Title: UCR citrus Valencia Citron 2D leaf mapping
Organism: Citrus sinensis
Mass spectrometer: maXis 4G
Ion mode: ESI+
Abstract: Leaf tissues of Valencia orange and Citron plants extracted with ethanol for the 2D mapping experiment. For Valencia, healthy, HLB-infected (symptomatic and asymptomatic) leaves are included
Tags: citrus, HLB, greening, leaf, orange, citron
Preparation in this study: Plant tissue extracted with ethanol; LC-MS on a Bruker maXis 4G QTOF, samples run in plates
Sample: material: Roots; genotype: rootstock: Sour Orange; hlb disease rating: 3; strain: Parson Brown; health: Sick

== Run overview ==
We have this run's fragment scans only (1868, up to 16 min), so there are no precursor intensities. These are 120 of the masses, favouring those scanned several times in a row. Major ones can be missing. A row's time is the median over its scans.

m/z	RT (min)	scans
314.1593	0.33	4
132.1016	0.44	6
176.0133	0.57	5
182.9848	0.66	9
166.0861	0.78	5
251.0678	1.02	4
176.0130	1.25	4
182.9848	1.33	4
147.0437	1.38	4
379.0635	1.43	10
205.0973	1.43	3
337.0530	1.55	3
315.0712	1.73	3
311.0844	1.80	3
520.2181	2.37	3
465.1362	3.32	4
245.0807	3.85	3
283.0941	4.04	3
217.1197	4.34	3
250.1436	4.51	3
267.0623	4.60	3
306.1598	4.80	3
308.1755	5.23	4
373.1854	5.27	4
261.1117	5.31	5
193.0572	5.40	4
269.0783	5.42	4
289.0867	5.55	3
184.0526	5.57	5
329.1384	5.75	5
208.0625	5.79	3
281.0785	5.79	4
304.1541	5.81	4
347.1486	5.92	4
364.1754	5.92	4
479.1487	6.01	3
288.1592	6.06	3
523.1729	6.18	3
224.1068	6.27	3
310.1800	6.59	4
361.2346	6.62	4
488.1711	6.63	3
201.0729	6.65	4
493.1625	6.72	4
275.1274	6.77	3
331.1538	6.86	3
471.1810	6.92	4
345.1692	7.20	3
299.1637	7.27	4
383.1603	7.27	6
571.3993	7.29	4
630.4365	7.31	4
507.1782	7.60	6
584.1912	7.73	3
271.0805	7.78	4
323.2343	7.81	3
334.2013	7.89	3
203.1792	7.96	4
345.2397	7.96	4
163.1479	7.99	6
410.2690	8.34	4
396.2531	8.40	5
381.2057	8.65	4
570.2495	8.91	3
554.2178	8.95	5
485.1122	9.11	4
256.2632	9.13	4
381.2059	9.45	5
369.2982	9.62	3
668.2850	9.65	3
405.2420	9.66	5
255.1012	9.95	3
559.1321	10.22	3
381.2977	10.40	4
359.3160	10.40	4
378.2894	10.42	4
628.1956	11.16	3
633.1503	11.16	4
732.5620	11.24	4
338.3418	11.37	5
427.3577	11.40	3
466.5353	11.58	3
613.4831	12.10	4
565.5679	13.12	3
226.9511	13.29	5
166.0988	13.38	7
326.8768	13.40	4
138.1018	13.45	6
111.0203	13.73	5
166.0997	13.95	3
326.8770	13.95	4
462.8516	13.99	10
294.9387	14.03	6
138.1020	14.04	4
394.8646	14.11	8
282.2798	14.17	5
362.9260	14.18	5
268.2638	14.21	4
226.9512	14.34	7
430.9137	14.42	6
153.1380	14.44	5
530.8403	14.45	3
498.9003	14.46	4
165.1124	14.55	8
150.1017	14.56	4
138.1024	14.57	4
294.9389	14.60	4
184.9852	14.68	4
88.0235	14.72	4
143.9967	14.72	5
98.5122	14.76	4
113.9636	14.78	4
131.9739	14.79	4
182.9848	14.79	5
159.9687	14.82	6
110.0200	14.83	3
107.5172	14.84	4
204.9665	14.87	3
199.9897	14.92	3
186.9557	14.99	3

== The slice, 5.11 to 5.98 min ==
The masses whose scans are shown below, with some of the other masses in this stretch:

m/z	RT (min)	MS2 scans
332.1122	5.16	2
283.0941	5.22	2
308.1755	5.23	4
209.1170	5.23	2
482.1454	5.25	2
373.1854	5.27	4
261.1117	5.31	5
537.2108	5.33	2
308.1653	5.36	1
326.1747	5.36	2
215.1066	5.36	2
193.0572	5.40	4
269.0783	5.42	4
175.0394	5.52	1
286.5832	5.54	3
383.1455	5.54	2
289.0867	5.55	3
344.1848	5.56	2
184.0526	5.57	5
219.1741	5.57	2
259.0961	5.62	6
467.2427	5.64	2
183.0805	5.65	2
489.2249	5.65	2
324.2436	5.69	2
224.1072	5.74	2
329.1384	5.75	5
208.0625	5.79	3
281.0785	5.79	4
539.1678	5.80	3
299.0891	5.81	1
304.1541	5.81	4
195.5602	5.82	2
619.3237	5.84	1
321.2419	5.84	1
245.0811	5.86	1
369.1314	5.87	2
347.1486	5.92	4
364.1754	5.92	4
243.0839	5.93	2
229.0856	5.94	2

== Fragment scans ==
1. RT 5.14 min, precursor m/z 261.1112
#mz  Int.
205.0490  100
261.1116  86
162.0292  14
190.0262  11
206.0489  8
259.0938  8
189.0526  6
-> Likely formula C15H16O4 ([M+H]+, ion C15H17O4+). (p = 0.91). Class: Coumarins and derivatives. A better scan would help confirm this.
Assigned peaks: 261.1116 C15H17O4+ precursor | 205.0490 C11H9O4+ (loss of C4H8)

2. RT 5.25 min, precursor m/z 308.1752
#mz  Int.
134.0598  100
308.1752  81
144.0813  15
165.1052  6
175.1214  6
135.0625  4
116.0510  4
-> Likely formula C19H21N3O ([M+H]+, ion C19H22N3O+). A better scan would help confirm this. (p = 0.85).
Candidates for C19H21N3O [M+H]+, with the chance of each: Evodiamide, CNc1ccccc1C(=O)N(C)CCc1c[nH]c2ccccc12, p=16% | other, p=84%
Assigned peaks: 308.1752 C19H22N3O+ precursor | 175.1214 C11H15N2+ | 144.0813 C10H10N+ | 134.0598 C8H8NO+

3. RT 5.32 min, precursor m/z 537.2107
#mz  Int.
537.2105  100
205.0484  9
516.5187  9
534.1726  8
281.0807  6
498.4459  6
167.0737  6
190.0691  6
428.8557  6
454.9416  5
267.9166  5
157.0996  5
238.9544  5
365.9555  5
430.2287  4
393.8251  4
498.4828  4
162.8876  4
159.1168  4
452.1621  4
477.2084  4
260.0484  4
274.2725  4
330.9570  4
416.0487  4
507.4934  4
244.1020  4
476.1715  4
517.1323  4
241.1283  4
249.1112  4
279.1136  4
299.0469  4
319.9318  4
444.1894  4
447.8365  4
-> Ion formula C30H33O9+; adduct and structure open. A better scan would help confirm this.

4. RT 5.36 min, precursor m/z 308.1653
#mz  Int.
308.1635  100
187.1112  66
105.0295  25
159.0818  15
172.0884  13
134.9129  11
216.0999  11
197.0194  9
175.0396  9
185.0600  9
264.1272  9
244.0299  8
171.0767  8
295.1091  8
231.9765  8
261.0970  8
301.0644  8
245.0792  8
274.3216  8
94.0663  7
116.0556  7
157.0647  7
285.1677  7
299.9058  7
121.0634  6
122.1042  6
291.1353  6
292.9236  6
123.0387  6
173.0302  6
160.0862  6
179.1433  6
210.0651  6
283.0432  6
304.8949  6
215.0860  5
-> Best ion formula, uncertain: C20H22NO2+.

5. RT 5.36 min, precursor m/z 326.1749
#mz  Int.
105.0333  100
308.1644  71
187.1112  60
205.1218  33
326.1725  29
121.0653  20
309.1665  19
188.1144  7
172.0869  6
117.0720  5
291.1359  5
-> Likely formula C20H23NO3 ([M+H]+, ion C20H24NO3+). (p = 0.93).
Assigned peaks: 326.1725 C20H24NO3+ precursor | 308.1644 C20H22NO2+ (loss of H2O) | 291.1359 C20H19O2+ (loss of H2O + NH3) | 205.1218 C13H17O2+ | 187.1112 C13H15O+ | 121.0653 C8H9O+ | 105.0333 C7H5O+

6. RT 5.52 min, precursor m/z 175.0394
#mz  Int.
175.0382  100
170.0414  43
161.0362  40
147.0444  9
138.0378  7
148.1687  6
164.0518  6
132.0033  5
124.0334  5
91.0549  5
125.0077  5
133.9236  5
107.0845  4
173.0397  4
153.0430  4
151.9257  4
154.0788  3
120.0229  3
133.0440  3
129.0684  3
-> Ion formula C10H7O3+; adduct and structure open. A better scan would help confirm this.

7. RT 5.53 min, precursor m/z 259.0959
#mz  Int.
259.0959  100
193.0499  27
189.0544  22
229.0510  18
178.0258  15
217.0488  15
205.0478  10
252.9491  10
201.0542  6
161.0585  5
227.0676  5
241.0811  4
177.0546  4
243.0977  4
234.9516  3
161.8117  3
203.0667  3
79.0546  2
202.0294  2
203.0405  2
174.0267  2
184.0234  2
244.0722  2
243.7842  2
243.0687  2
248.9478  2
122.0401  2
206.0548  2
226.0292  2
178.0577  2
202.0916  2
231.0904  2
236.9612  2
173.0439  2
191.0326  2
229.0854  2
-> Ion formula C15H15O4+; adduct and structure open. (p = 1.00).
Assigned peaks: 259.0959 C15H15O4+ precursor | 229.0854 C14H13O3+ (loss of CH2O) | 229.0510 C13H9O4+ (loss of C2H6) | 217.0488 C12H9O4+ (loss of C3H6) | 205.0478 C11H9O4+ (loss of C4H6) | 201.0542 C12H9O3+ (loss of C3H6O) | 193.0499 C10H9O4+ (loss of C5H6) | 191.0326 C10H7O4+ (loss of C5H8) | 189.0544 C11H9O3+ (loss of C4H6O) | 177.0546 C10H9O3+ (loss of C5H6O) | 161.0585 C10H9O2+ (loss of C5H6O2) | 79.0546 C6H7+

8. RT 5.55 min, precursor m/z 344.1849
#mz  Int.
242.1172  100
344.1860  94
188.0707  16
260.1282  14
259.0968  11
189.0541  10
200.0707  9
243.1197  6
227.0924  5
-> Ion formula C20H26NO4+; adduct and structure open. (p = 1.00). Class: Quinolines and derivatives.
Assigned peaks: 344.1860 C20H26NO4+ precursor | 260.1282 C15H18NO3+ (loss of C5H8O) | 259.0968 C15H15O4+ (loss of C5H11N) | 242.1172 C15H16NO2+ | 200.0707 C12H10NO2+ | 189.0541 C11H9O3+ | 188.0707 C11H10NO2+

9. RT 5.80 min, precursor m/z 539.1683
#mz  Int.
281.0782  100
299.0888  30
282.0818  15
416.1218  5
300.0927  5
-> Ion formula C30H28NaO8+; adduct and structure open. (p = 0.99)

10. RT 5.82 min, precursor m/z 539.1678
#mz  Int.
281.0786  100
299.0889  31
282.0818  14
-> Ion formula C30H28NaO8+; adduct and structure open. (p = 0.99)

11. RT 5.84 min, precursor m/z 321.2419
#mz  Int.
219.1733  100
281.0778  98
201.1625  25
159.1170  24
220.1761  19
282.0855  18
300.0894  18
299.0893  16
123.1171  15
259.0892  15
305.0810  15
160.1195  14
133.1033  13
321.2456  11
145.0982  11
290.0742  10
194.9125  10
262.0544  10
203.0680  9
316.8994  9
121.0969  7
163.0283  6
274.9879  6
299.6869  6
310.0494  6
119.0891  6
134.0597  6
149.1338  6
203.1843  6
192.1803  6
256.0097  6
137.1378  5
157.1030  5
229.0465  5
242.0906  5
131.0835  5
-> Best ion formula, uncertain: C20H33O3+. A better scan would help confirm this. Some main peaks are unassigned, so the spectrum may be mixed.

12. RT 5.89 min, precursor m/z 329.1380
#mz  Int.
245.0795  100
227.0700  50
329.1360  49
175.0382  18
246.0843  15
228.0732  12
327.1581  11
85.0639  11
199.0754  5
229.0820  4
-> Ion formula C19H21O5+; adduct and structure open. (p = 1.00). Class: Coumarins and derivatives.
Candidates for C19H22O6 [M+H-H2O]+, with the chance of each: CC(C)CC(=O)OC1C(O)c2c(ccc3ccc(=O)oc23)OC1(C)C, p=13% | other, p=87%
Assigned peaks: 329.1360 C19H21O5+ precursor | 245.0795 C14H13O4+ (loss of C5H8O) | 227.0700 C14H11O3+ | 199.0754 C13H11O2+ | 175.0382 C10H7O3+ | 85.0639 C5H9O+

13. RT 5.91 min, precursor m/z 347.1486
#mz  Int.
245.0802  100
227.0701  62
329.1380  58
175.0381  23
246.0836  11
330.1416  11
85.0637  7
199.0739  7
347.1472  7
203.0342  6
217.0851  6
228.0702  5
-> Likely formula C19H22O6 ([M+H]+, ion C19H23O6+). (p = 1.00). Class: Coumarins and derivatives.
Candidates for C19H22O6 [M+H]+, with the chance of each: CC(C)CC(=O)OC1C(O)c2c(ccc3ccc(=O)oc23)OC1(C)C, p=47% | CCC(C)C(=O)OC1C(O)c2c(ccc3ccc(=O)oc23)OC1(C)C, p=8% | CC(C)CC(=O)OC1c2c(ccc3ccc(=O)oc23)OC(C)(C)C1O, p=3% | other, p=42%
Assigned peaks: 347.1472 C19H23O6+ precursor | 329.1380 C19H21O5+ (loss of H2O) | 245.0802 C14H13O4+ | 227.0701 C14H11O3+ | 217.0851 C13H13O3+ | 203.0342 C11H7O4+ | 199.0739 C13H11O2+ | 175.0381 C10H7O3+ | 85.0637 C5H9O+

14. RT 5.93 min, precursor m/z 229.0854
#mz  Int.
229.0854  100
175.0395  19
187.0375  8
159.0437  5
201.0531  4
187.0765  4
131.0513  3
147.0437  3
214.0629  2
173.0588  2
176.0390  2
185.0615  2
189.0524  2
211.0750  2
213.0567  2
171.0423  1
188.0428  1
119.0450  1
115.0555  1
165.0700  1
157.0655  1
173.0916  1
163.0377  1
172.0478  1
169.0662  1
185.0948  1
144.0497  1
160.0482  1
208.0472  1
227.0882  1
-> Ion formula C14H13O3+; adduct and structure open. (p = 1.00).
Assigned peaks: 229.0854 C14H13O3+ precursor | 211.0750 C14H11O2+ (loss of H2O) | 201.0531 C12H9O3+ (loss of C2H4) | 187.0765 C12H11O2+ (loss of C2H2O) | 187.0375 C11H7O3+ (loss of C3H6) | 185.0948 C13H13O+ (loss of CO2) | 175.0395 C10H7O3+ (loss of C4H6) | 173.0588 C11H9O2+ (loss of C3H4O) | 171.0423 C11H7O2+ (loss of C3H6O) | 165.0700 C13H9+ (loss of CH2O2 + H2O) | 163.0377 C9H7O3+ (loss of C5H6) | 159.0437 C10H7O2+ (loss of C4H6O) | 157.0655 C11H9O+ (loss of C3H4O2) | 147.0437 C9H7O2+ (loss of C5H6O) | 115.0555 C9H7+

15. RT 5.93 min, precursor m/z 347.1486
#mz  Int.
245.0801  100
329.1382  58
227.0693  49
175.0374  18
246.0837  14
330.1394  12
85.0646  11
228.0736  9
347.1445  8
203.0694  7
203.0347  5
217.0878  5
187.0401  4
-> Likely formula C19H22O6 ([M+H]+, ion C19H23O6+). (p = 1.00). Class: Coumarins and derivatives.
Candidates for C19H22O6 [M+H]+, with the chance of each: CC(C)CC(=O)OC1C(O)c2c(ccc3ccc(=O)oc23)OC1(C)C, p=47% | CCC(C)C(=O)OC1C(O)c2c(ccc3ccc(=O)oc23)OC1(C)C, p=8% | CC(C)CC(=O)OC1c2c(ccc3ccc(=O)oc23)OC(C)(C)C1O, p=3% | other, p=42%
Assigned peaks: 347.1445 C19H23O6+ precursor | 329.1382 C19H21O5+ (loss of H2O) | 245.0801 C14H13O4+ | 227.0693 C14H11O3+ | 203.0694 C12H11O3+ | 203.0347 C11H7O4+ | 187.0401 C11H7O3+ | 175.0374 C10H7O3+ | 85.0646 C5H9O+

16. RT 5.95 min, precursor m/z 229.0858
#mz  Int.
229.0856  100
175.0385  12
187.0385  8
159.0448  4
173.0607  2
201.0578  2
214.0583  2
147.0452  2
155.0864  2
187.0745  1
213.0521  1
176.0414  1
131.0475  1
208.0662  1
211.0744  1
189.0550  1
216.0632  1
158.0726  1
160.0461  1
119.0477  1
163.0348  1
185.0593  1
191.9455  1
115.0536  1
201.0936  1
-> Likely formula C14H12O3 ([M+H]+, ion C14H13O3+). (p = 0.96).
Candidates for C14H12O3 [M+H]+, with the chance of each: Seselin, CC1(C)C=Cc2c(ccc3ccc(=O)oc23)O1, p=19% | Xanthyletin, CC1(C)C=Cc2cc3ccc(=O)oc3cc2O1, p=11% | other, p=70%
Assigned peaks: 229.0856 C14H13O3+ precursor | 211.0744 C14H11O2+ (loss of H2O) | 189.0550 C11H9O3+ (loss of C3H4) | 187.0745 C12H11O2+ (loss of C2H2O) | 187.0385 C11H7O3+ (loss of C3H6) | 185.0593 C12H9O2+ (loss of C2H4O) | 175.0385 C10H7O3+ (loss of C4H6) | 173.0607 C11H9O2+ (loss of C3H4O) | 159.0448 C10H7O2+ (loss of C4H6O) | 155.0864 C12H11+ (loss of C2H2O3) | 147.0452 C9H7O2+ (loss of C5H6O) | 131.0475 C9H7O+ (loss of C5H6O2) | 119.0477 C8H7O+ | 115.0536 C9H7+

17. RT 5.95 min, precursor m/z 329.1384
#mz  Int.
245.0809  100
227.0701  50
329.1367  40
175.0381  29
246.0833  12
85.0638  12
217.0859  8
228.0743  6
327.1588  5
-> Ion formula C19H21O5+; adduct and structure open. (p = 1.00). Class: Coumarins and derivatives.
Candidates for C19H22O6 [M+H-H2O]+, with the chance of each: CC(C)CC(=O)OC1C(O)c2c(ccc3ccc(=O)oc23)OC1(C)C, p=13% | other, p=87%
Assigned peaks: 329.1367 C19H21O5+ precursor | 245.0809 C14H13O4+ (loss of C5H8O) | 227.0701 C14H11O3+ | 217.0859 C13H13O3+ | 175.0381 C10H7O3+ | 85.0638 C5H9O+

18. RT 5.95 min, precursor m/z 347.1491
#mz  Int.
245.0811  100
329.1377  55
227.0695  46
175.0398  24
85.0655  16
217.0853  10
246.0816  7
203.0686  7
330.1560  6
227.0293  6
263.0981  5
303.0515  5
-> Likely formula C19H22O6 ([M+H]+, ion C19H23O6+). (p = 0.97). Class: Coumarins and derivatives.
Candidates for C19H22O6 [M+H]+, with the chance of each: CC(C)CC(=O)OC1C(O)c2c(ccc3ccc(=O)oc23)OC1(C)C, p=47% | CCC(C)C(=O)OC1C(O)c2c(ccc3ccc(=O)oc23)OC1(C)C, p=8% | CC(C)CC(=O)OC1c2c(ccc3ccc(=O)oc23)OC(C)(C)C1O, p=3% | other, p=42%
Assigned peaks: 329.1377 C19H21O5+ (loss of H2O) | 245.0811 C14H13O4+ | 227.0695 C14H11O3+ | 217.0853 C13H13O3+ | 203.0686 C12H11O3+ | 175.0398 C10H7O3+ | 85.0655 C5H9O+

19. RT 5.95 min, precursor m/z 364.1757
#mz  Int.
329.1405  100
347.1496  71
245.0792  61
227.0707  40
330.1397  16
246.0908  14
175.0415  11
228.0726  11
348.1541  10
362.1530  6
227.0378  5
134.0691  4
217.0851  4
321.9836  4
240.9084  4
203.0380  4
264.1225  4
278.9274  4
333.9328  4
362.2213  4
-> Elutes with scan 13, and together they fit one molecule, C19H22O6, as [M+H]+ there and [M+NH4]+ here. The ion is then C19H26NO6+.
Candidates for C19H22O6 [M+NH4]+, with the chance of each: CC(C)CC(=O)OC1C(O)c2c(ccc3ccc(=O)oc23)OC1(C)C, p=34% | CC(C)CC(=O)OC1c2c(ccc3ccc(=O)oc23)OC(C)(C)C1O, p=8% | CCC(C)C(=O)OC1C(O)c2c(ccc3ccc(=O)oc23)OC1(C)C, p=6% | CCC(C)C(=O)OC1c2c(ccc3ccc(=O)oc23)OC(C)(C)C1O, p=3% | other, p=49%
Assigned peaks: 347.1496 C19H23O6+ (loss of NH3) | 329.1405 C19H21O5+ (loss of H2O + NH3) | 264.1225 C14H18NO4+ | 246.0908 C17H12NO+ | 245.0792 C14H13O4+ | 217.0851 C13H13O3+

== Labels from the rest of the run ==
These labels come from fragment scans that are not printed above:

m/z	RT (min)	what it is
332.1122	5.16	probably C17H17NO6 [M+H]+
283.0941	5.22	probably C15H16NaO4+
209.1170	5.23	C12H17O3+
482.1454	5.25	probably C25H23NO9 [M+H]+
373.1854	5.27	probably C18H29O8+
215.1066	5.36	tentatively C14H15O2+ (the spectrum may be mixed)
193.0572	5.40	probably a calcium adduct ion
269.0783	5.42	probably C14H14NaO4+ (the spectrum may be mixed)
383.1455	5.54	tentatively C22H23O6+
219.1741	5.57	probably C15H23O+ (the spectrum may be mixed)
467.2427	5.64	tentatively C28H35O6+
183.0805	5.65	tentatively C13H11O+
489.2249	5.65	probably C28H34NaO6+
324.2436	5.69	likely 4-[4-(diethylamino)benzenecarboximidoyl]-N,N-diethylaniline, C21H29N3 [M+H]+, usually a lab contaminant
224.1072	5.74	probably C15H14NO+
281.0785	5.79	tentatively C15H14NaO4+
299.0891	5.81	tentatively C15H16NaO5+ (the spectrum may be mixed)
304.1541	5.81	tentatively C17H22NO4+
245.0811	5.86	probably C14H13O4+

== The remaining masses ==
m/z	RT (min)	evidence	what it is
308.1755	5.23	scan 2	probably C19H21N3O [M+H]+
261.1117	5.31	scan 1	probably C15H16O4 [M+H]+
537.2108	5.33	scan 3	probably C30H33O9+
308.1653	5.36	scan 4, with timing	probably [M+H-H2O]+ of the molecule that gives 326.1747 (C20H23NO3)
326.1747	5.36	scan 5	probably C20H23NO3 [M+H]+
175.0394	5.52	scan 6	probably C10H7O3+
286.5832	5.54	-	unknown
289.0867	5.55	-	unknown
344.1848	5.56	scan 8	C20H26NO4+
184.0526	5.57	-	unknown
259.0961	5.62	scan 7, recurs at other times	C15H15O4+ (perhaps background, or a peak's tail)
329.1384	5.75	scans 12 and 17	C19H21O5+
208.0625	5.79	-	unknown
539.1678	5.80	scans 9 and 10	C30H28NaO8+
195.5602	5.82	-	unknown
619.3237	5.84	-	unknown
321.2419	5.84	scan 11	tentatively C20H33O3+ (the spectrum may be mixed)
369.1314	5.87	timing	probably [M+Na]+ of the molecule that gives 347.1486 (C19H22O6)
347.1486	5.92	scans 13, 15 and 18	probably C19H22O6 [M+H]+
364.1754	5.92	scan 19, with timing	probably [M+NH4]+ of the molecule that gives 347.1486 (C19H22O6)
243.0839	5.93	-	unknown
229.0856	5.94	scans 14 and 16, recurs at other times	probably C14H12O3 [M+H]+ (perhaps background, or a peak's tail)

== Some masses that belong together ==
- At 5.36 min, 2 masses probably come from one molecule, C20H23NO3: 326.1747 [M+H]+ and 308.1653 [M+H-H2O]+.
- At 5.92 min, 3 masses probably come from one molecule, C19H22O6: 347.1486 [M+H]+, 369.1314 [M+Na]+ and 364.1754 [M+NH4]+.